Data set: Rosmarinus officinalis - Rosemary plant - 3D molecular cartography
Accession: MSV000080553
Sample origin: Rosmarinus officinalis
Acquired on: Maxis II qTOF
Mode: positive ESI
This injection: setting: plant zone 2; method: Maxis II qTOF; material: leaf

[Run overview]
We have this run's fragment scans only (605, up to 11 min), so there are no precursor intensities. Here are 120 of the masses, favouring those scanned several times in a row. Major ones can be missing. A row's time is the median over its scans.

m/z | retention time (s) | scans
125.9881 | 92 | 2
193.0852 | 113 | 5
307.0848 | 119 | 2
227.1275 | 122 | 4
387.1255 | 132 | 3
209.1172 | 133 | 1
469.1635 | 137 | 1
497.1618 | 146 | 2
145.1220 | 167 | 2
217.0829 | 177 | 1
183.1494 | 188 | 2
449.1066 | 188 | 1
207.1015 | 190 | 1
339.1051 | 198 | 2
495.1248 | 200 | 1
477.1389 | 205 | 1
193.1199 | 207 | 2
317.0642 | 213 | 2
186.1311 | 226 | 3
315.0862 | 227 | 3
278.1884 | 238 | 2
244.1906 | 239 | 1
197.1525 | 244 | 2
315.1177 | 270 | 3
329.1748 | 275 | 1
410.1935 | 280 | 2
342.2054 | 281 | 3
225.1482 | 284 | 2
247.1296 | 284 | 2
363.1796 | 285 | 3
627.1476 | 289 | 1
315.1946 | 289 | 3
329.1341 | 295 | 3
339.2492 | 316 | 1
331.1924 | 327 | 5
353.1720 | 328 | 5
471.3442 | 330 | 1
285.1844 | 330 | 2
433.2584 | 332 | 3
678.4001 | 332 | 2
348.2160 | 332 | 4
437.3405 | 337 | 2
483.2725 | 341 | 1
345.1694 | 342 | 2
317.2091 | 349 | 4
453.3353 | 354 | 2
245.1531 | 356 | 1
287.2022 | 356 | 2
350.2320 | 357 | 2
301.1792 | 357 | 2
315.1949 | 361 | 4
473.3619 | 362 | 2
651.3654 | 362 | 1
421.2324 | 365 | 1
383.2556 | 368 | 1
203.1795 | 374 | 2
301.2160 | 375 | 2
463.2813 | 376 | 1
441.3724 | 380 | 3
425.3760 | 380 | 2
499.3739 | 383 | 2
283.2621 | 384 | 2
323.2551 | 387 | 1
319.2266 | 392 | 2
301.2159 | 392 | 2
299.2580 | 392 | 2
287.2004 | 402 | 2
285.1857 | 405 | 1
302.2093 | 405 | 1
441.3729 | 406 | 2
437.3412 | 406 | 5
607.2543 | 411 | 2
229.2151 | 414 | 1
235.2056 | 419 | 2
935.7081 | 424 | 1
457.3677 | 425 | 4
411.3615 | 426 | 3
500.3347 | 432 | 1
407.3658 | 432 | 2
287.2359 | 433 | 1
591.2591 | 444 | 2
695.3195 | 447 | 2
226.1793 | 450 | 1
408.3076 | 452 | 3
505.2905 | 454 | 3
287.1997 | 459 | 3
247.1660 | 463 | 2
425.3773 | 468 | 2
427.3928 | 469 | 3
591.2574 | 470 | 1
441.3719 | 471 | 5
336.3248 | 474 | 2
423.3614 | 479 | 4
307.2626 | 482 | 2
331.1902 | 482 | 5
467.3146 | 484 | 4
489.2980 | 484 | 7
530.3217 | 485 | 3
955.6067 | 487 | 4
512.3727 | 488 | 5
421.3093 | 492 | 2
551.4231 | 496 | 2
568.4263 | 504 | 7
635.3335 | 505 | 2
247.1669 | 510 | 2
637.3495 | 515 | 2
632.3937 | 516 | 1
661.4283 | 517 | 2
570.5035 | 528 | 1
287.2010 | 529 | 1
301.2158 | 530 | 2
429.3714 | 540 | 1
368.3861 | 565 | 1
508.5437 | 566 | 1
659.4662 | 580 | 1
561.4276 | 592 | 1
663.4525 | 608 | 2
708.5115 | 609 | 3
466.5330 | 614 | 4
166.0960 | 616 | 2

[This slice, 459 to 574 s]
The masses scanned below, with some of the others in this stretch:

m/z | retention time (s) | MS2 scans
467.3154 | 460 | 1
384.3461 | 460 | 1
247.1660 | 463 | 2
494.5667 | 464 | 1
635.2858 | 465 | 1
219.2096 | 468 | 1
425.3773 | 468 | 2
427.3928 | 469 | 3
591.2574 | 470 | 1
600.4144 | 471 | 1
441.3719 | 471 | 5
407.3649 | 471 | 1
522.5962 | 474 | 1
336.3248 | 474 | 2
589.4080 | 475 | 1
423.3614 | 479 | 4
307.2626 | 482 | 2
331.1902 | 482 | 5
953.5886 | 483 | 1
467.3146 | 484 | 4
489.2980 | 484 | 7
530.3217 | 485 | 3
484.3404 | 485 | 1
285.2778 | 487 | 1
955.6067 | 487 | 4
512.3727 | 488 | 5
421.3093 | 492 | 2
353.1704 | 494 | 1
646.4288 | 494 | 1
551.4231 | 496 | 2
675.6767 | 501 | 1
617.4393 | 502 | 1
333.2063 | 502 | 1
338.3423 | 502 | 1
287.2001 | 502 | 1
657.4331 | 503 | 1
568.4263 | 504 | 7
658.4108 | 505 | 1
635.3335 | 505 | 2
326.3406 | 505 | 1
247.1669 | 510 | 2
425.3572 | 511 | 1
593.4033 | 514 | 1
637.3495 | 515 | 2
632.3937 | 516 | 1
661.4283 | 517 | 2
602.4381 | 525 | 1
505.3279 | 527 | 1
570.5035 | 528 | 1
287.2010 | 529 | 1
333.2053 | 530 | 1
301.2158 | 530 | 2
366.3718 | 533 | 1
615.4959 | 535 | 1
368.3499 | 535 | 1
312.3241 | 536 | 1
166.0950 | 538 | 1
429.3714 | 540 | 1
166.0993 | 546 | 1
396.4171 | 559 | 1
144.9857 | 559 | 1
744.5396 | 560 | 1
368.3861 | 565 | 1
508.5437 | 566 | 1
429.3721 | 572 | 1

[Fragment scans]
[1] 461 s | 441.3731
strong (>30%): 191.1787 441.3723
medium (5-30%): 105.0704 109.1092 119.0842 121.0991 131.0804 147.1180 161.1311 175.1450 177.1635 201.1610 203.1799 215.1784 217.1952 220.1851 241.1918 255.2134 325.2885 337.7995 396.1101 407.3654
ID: Ion formula C30H49O2+; adduct and structure open. Confidence 0.98.
Fragment ions:
441.3723: C30H49O2+ (precursor)
325.2885: C24H37+ loss of C6H12O2
217.1952: C16H25+
215.1784: C16H23+
203.1799: C15H23+
191.1787: C14H23+
177.1635: C13H21+
161.1311: C12H17+
147.1180: C11H15+
119.0842: C9H11+
105.0704: C8H9+

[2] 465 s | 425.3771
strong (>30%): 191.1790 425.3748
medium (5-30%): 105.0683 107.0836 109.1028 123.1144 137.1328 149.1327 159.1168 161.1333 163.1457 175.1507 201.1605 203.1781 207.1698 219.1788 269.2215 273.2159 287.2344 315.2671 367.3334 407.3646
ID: Ion formula C30H49O+; adduct and structure open.

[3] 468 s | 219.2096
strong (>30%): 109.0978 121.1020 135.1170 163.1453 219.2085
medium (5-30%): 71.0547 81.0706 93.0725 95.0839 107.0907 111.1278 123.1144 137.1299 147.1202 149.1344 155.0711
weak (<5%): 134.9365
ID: Tentative composition C16H27+. This scan alone may not settle the call.

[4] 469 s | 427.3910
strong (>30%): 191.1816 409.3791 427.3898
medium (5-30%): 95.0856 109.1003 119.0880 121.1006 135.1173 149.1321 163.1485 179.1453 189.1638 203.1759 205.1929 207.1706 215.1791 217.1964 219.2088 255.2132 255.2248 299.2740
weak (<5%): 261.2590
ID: Ion formula C30H51O+; adduct and structure open. Confidence 0.99. Class: Prenol lipids.
Fragment ions:
427.3898: C30H51O+ (precursor)
409.3791: C30H49+ loss of H2O
299.2740: C22H35+ loss of C8H16O
261.2590: C19H33+ loss of C11H18O
219.2088: C16H27+
217.1964: C16H25+
215.1791: C16H23+
189.1638: C14H21+
163.1485: C12H19+
149.1321: C11H17+
135.1173: C10H15+
121.1006: C9H13+
109.1003: C8H13+
95.0856: C7H11+
Possible structures for C30H50O [M+H]+ (probability):
3-Epilupeol, C=C(C)C1CCC2(C)CCC3(C)C(CCC4C5(C)CCC(O)C(C)(C)C5CCC43C)C12 0.09
Butyrospermol, CC(C)=CCCC(C)C1CCC2(C)C3=CCC4C(C)(C)C(O)CCC4(C)C3CCC12C 0.03
CC(C)=CCCC(C)C1=CCC2(C)C1CCC1C3(C)CCC(O)C(C)(C)C3CCC12C 0.03
other 0.85

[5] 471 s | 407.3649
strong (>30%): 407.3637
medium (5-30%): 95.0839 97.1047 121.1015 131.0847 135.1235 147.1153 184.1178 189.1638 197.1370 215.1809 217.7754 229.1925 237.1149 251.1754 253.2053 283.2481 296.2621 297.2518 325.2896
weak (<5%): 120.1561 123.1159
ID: Tentative composition C30H47+. May be an in-source fragment.

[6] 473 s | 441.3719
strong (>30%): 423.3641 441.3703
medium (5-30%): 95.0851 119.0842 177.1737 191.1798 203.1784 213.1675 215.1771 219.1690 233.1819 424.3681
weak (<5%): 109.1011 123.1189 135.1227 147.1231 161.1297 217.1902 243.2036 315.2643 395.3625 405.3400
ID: Ion formula C30H49O2+; adduct and structure open.

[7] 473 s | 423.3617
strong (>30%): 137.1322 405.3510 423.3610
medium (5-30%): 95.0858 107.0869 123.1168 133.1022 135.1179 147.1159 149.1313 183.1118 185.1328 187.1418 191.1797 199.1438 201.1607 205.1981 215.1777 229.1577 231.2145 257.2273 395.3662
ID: Ion formula C30H47O+; adduct and structure open. Confidence 0.92.
Fragment ions:
423.3610: C30H47O+ (precursor)
405.3510: C30H45+ loss of H2O
395.3662: C29H47+ loss of CO
257.2273: C19H29+ loss of C11H18O
229.1577: C16H21O+ loss of C14H26
215.1777: C16H23+
191.1797: C14H23+
185.1328: C14H17+
149.1313: C11H17+
147.1159: C11H15+
137.1322: C10H17+
135.1179: C10H15+
133.1022: C10H13+
123.1168: C9H15+
95.0858: C7H11+

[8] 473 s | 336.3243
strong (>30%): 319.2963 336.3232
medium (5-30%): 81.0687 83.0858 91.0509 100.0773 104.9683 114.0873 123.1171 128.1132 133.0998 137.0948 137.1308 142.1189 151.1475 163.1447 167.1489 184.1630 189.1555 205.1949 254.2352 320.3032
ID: Tentative composition C22H42NO+. This scan alone may not settle the call.

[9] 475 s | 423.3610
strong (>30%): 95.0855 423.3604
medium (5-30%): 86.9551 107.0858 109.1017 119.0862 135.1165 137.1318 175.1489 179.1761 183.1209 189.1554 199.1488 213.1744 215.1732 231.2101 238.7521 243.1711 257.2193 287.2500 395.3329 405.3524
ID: Ion formula C30H47O+; adduct and structure open. Confidence 0.90.
Fragment ions:
423.3604: C30H47O+ (precursor)
405.3524: C30H45+ loss of H2O
395.3329: C28H43O+ loss of C2H4
231.2101: C17H27+ loss of C13H20O
199.1488: C15H19+
175.1489: C13H19+
137.1318: C10H17+
135.1165: C10H15+
119.0862: C9H11+
109.1017: C8H13+
107.0858: C8H11+
95.0855: C7H11+

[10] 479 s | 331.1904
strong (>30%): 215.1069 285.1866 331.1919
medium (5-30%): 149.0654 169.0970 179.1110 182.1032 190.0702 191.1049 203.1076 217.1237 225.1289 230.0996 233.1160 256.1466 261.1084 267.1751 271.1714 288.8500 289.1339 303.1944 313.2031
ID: Likely formula C20H26O4 ([M+H]+, ion C20H27O4+). Confidence 0.91. Class: Prenol lipids.
Fragment ions:
331.1919: C20H27O4+ (precursor)
303.1944: C19H27O3+ loss of CO
285.1866: C19H25O2+ loss of CH2O2
267.1751: C19H23O+ loss of CH2O2 + H2O
233.1160: C14H17O3+ loss of C6H10O
225.1289: C16H17O+ loss of C4H10O3
217.1237: C14H17O2+ loss of C6H10O2
215.1069: C14H15O2+ loss of C6H12O2
203.1076: C13H15O2+ loss of C7H12O2
191.1049: C12H15O2+ loss of C8H12O2
Possible structures for C20H26O4 [M+H]+ (probability):
Carnosol, CC(C)c1cc2c(c(O)c1O)C13CCCC(C)(C)C1CC2OC3=O 0.38
CC(C)c1cc(O)c2c(c1O)C1CC3C(C)(C)CCCC23C(=O)O1 0.04
other 0.58

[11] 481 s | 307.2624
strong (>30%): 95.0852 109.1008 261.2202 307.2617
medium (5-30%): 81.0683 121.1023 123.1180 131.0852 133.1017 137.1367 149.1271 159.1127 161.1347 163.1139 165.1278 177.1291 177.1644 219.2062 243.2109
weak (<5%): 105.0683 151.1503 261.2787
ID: A weak lead: FA 18:3 ethyl ester, C20H34O2, [M+H]+. Confidence 0.57.
Fragment ions:
307.2617: C20H35O2+ (precursor)
261.2202: C18H29O+ loss of C2H6O
243.2109: C18H27+
177.1644: C13H21+ loss of C7H14O2
165.1278: C11H17O+ loss of C9H18O
133.1017: C10H13+ loss of C10H22O2
131.0852: C10H11+
123.1180: C9H15+ loss of C11H20O2
121.1023: C9H13+ loss of C11H22O2
109.1008: C8H13+ loss of C12H22O2
105.0683: C8H9+
95.0852: C7H11+

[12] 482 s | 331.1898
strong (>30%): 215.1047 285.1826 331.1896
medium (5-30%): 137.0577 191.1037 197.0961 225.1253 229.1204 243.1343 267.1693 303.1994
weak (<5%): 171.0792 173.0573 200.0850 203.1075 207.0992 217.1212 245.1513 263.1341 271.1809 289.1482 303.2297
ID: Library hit: carnosol; C20H26O4; [M+H]+; CC1(C)CCCC23C(=O)OC(CC12)c1cc(C(C)C)c(O)c(O)c13. No standard was run, so an isomer is possible. Belongs to Lipids and lipid-like molecules > Prenol lipids.
Fragment ions:
331.1896: C20H27O4+ (precursor)
285.1826: C19H25O2+ loss of CH2O2
245.1513: C16H21O2+ loss of C4H6O2
229.1204: C15H17O2+ loss of C5H10O2
225.1253: C16H17O+ loss of C4H10O3
217.1212: C14H17O2+ loss of C6H10O2
215.1047: C14H15O2+ loss of C6H12O2
203.1075: C13H15O2+ loss of C7H12O2
197.0961: C14H13O+ loss of C6H14O3

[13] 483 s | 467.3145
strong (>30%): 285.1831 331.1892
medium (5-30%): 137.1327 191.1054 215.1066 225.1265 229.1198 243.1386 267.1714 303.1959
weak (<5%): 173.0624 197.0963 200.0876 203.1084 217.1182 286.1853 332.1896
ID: Likely formula C30H42O4 ([M+H]+, ion C30H43O4+). Confidence 0.83.
Fragment ions:
331.1892: C20H27O4+ loss of C10H16
303.1959: C19H27O3+ loss of C11H16O
285.1831: C19H25O2+ loss of C11H18O2
243.1386: C16H19O2+
225.1265: C16H17O+
215.1066: C14H15O2+
191.1054: C12H15O2+
137.1327: C10H17+

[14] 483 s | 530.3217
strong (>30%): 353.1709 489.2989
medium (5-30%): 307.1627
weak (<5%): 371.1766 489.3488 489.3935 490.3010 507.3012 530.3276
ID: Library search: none. Candidate ion formulas, none certain: C25H50NNaO7P+ 0.34; C27H49NO7P+ 0.20.

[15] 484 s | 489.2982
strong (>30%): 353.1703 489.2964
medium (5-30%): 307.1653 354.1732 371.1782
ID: Comes out with scan 13, and the two masses fit one molecule, C30H42O4, as [M+H]+ there and [M+Na]+ here. So this ion is probably C30H42NaO4+.
Fragment ions:
489.2964: C30H42NaO4+ (precursor)
353.1703: C20H26NaO4+ loss of C10H16
307.1653: C19H24NaO2+ loss of C11H18O2

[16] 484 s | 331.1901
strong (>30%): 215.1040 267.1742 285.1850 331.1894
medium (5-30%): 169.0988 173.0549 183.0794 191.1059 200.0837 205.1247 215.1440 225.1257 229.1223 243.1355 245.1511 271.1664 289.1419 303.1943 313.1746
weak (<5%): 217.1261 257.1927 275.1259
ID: [M+H]+ of carnosol (C20H26O4); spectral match. CC1(C)CCCC23C(=O)OC(CC12)c1cc(C(C)C)c(O)c(O)c13. Belongs to Lipids and lipid-like molecules / Prenol lipids.
Fragment ions:
331.1894: C20H27O4+ (precursor)
303.1943: C19H27O3+ loss of CO
289.1419: C17H21O4+ loss of C3H6
285.1850: C19H25O2+ loss of CH2O2
275.1259: C16H19O4+ loss of C4H8
267.1742: C19H23O+ loss of CH2O2 + H2O
229.1223: C15H17O2+ loss of C5H10O2
225.1257: C16H17O+ loss of C4H10O3
191.1059: C12H15O2+ loss of C8H12O2
183.0794: C13H11O+ loss of C7H16O3

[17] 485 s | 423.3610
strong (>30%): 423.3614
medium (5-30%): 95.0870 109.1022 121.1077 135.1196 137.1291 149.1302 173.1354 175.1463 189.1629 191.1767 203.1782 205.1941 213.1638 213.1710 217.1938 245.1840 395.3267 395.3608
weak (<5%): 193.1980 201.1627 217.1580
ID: Ion formula C30H47O+; adduct and structure open.

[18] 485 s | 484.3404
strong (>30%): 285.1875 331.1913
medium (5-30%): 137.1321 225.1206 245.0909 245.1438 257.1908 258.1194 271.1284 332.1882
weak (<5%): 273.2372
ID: Appears at about the same time as scan 13, and together they fit one molecule, C30H42O4, as [M+H]+ there and [M+NH4]+ here. That would make the ion C30H46NO4+.
Fragment ions:
331.1913: C20H27O4+ loss of C10H19N
257.1908: C18H25O+
137.1321: C10H17+

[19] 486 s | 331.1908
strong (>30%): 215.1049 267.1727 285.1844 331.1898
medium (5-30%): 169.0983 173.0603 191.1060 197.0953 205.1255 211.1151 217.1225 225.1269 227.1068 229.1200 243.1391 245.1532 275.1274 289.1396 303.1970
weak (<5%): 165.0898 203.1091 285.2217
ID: C20H26O4, seen as [M+H]+. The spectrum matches carnosol, CC(C)c1cc2c(c(O)c1O)C13CCCC(C)(C)C1CC2OC3=O (MSI level 2). Belongs to Prenol lipids.
Fragment ions:
331.1898: C20H27O4+ (precursor)
303.1970: C19H27O3+ loss of CO
285.1844: C19H25O2+ loss of CH2O2
275.1274: C16H19O4+ loss of C4H8
267.1727: C19H23O+ loss of CH2O2 + H2O
245.1532: C16H21O2+ loss of C4H6O2
243.1391: C16H19O2+ loss of C4H8O2
227.1068: C15H15O2+ loss of C5H12O2
225.1269: C16H17O+ loss of C4H10O3
217.1225: C14H17O2+ loss of C6H10O2
215.1049: C14H15O2+ loss of C6H12O2
197.0953: C14H13O+ loss of C6H14O3
191.1060: C12H15O2+ loss of C8H12O2
173.0603: C11H9O2+ loss of C9H18O2
165.0898: C10H13O2+ loss of C10H14O2

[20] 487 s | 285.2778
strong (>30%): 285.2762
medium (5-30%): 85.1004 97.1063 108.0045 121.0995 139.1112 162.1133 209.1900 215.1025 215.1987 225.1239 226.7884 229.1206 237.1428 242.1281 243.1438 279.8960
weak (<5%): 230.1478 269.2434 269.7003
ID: Ion formula C18H37O2+; adduct and structure open. This scan alone may not settle the call.

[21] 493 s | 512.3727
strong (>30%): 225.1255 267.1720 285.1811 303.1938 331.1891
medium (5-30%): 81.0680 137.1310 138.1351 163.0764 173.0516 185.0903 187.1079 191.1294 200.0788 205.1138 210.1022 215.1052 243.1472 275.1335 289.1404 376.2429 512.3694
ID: Tentative composition C32H50NO4+. This scan alone may not settle the call. Confidence 0.75.
Fragment ions:
512.3694: C32H50NO4+ (precursor)
331.1891: C20H27O4+ loss of C12H23N
303.1938: C19H27O3+
267.1720: C19H23O+
225.1255: C16H17O+
215.1052: C14H15O2+
163.0764: C10H11O2+
137.1310: C10H17+

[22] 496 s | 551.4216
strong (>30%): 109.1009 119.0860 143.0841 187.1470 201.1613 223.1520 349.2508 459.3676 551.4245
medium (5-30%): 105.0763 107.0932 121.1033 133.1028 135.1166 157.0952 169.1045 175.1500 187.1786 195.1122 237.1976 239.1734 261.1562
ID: Tentative composition C35H55N2O3+. Confidence 0.84.
Fragment ions:
551.4245: C35H55N2O3+ (precursor)
239.1734: C13H23N2O2+
237.1976: C14H25N2O+
201.1613: C10H21N2O2+
195.1122: C10H15N2O2+
187.1470: C14H19+
143.0841: C11H11+
135.1166: C10H15+
119.0860: C9H11+
109.1009: C8H13+

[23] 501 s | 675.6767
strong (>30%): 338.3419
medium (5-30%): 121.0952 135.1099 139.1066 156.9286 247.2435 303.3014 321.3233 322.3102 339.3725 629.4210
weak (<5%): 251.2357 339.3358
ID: Likely the lipid FA 22:1 amide (C22H43NO, [2M+H]+). Another ion of the same compound would help confirm this. Confidence 0.86.
Fragment ions:
339.3725: C22H47N2+
339.3358: C21H43N2O+
338.3419: C22H44NO+
322.3102: C21H40NO+
321.3233: C21H41N2+
303.3014: C17H39N2O2+
251.2357: C17H31O+
247.2435: C18H31+

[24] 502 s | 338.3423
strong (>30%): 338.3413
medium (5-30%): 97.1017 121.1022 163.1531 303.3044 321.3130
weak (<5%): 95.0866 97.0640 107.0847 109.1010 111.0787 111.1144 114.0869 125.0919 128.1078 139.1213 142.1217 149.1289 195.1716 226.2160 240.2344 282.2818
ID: Appears at about the same time as scan 23, and together they fit one molecule, C22H43NO, as [2M+H]+ there and [M+H]+ here. So this ion is probably C22H44NO+.
Fragment ions:
338.3413: C22H44NO+ (precursor)
321.3130: C22H41O+ loss of NH3
303.3044: C22H39+ loss of H2O + NH3
226.2160: C14H28NO+ loss of C8H16
142.1217: C8H16NO+ loss of C14H28
128.1078: C7H14NO+
121.1022: C9H13+
109.1010: C8H13+
107.0847: C8H11+
97.1017: C7H13+
97.0640: C6H9O+
95.0866: C7H11+

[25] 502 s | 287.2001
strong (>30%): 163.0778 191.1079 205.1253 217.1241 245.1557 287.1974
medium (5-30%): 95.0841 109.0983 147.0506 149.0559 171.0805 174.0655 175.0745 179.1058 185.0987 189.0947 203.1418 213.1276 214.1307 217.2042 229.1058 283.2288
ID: Tentative composition C19H27O2+. This scan alone may not settle the call.

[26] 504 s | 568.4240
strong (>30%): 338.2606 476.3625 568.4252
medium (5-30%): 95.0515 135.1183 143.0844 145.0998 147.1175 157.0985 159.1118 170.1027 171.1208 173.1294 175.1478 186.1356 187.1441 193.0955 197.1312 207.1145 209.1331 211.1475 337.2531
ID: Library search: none. Formula: undetermined. Fragments with one fitting formula: 147.1175 C11H15+.

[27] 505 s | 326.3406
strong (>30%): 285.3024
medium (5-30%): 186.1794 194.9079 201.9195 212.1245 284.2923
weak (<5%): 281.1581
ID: Tentative composition C21H44NO+. Confidence 0.52.
Fragment ions:
284.2923: C18H38NO+ loss of C3H6
Possible structures for C21H43NO [M+H]+ (probability):
N-propan-2-yloctadecanamide, CCCCCCCCCCCCCCCCCC(=O)NC(C)C 0.11
N-propyloctadecanamide, CCCCCCCCCCCCCCCCCC(=O)NCCC 0.04
other 0.85

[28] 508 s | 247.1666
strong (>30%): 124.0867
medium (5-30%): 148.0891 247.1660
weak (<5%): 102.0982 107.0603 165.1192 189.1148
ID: Tentative composition C12H19N6+. Confidence 0.74.
Fragment ions:
247.1660: C12H19N6+ (precursor)
124.0867: C6H10N3+ loss of C6H9N3

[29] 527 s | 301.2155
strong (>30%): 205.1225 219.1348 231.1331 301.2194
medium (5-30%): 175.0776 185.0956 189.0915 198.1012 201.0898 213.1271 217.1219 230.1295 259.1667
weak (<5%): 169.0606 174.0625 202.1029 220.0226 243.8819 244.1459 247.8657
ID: Tentative composition C20H29O2+.

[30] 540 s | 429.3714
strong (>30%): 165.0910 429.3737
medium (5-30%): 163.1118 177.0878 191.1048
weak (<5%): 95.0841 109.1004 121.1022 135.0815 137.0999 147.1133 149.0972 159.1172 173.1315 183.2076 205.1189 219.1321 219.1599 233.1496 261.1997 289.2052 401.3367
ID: Ion formula C29H49O2+; adduct and structure open. Confidence 0.98. Class: Prenol lipids.
Fragment ions:
429.3737: C29H49O2+ (precursor)
191.1048: C12H15O2+
173.1315: C13H17+
165.0910: C10H13O2+
163.1118: C11H15O+
149.0972: C10H13O+
135.0815: C9H11O+
121.1022: C9H13+
109.1004: C8H13+
95.0841: C7H11+
Possible structures for C29H48O2 [M+H]+ (probability):
Cc1c(C)c2c(c(C)c1O)CCC(C)(C=CCC(C)CCCC(C)CCCC(C)C)O2 0.26
other 0.74

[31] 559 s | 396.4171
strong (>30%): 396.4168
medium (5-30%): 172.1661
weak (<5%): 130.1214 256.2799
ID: Tentative composition C26H54NO+. This scan alone may not settle the call.

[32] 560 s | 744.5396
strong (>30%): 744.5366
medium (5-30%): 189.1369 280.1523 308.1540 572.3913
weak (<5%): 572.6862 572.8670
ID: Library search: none. Candidate ion formulas, none certain: C44H74NO8+ 0.09.

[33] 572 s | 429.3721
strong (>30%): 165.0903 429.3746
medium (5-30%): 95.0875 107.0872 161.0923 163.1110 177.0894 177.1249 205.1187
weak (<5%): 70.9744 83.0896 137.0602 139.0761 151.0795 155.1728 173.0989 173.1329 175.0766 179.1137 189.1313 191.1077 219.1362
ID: Ion formula C29H49O2+; adduct and structure open. Confidence 0.95.
Fragment ions:
429.3746: C29H49O2+ (precursor)
219.1362: C14H19O2+
191.1077: C12H15O2+
177.0894: C11H13O2+
175.0766: C11H11O2+
173.1329: C13H17+
165.0903: C10H13O2+
163.1110: C11H15O+
139.0761: C8H11O2+
137.0602: C8H9O2+

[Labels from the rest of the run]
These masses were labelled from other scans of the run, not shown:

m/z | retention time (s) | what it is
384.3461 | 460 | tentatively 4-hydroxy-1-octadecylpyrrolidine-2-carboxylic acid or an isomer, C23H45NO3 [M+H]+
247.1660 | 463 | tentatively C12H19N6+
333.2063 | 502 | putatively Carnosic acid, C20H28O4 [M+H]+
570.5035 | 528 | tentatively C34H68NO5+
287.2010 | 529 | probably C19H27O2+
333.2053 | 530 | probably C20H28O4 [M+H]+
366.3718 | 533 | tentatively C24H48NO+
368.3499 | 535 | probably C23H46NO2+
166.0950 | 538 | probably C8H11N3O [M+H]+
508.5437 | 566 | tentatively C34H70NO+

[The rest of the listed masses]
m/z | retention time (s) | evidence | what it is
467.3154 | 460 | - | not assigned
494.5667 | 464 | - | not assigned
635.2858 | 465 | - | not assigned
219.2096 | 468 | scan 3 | tentatively C16H27+
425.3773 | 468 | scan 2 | probably C30H49O+
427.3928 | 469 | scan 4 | C30H51O+
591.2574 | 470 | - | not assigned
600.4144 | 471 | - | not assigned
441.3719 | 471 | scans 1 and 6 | C30H49O2+
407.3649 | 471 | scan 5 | tentatively C30H47+
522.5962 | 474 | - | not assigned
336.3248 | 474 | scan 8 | tentatively C22H42NO+
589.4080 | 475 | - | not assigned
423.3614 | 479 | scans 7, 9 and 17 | C30H47O+
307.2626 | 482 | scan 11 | tentatively FA 18:3 ethyl ester, C20H34O2 [M+H]+
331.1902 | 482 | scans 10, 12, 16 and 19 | putatively carnosol, C20H26O4 [M+H]+
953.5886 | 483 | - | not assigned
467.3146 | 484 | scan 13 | probably C30H42O4 [M+H]+
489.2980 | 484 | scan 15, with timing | probably [M+Na]+ of the molecule that gives 467.3146 (C30H42O4)
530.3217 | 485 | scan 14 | not assigned
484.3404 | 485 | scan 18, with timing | probably [M+NH4]+ of the molecule that gives 467.3146 (C30H42O4)
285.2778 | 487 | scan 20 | probably C18H37O2+
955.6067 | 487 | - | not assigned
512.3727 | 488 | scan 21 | tentatively C32H50NO4+
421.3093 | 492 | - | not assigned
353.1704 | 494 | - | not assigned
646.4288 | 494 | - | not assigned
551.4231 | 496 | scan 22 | tentatively C35H55N2O3+
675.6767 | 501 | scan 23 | likely FA 22:1 amide, C22H43NO [2M+H]+, usually a lab contaminant
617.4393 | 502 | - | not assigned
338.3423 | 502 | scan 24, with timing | probably [M+H]+ of the molecule that gives 675.6767 (likely FA 22:1 amide), usually a lab contaminant
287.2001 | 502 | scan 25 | tentatively C19H27O2+
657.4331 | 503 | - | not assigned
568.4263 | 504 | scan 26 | not assigned
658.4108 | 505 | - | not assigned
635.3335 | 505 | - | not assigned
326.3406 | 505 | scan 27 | tentatively C21H44NO+
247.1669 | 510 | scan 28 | tentatively C12H19N6+
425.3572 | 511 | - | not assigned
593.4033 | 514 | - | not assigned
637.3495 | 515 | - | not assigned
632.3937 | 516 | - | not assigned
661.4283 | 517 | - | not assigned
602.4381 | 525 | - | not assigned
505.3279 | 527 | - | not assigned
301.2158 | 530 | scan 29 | tentatively C20H29O2+
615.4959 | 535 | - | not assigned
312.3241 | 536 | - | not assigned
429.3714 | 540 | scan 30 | C29H49O2+
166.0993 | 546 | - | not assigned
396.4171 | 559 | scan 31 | tentatively C26H54NO+
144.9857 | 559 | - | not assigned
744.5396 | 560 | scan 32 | not assigned
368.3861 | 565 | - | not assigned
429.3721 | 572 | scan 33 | C29H49O2+

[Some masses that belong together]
- At 484 s, 3 masses probably come from one molecule, C30H42O4: 467.3146 [M+H]+, 489.2980 [M+Na]+ and 484.3404 [M+NH4]+.
- At 501 s, 2 masses probably come from one molecule, likely FA 22:1 amide (C22H43NO), usually a lab contaminant: 675.6767 [2M+H]+ and 338.3423 [M+H]+.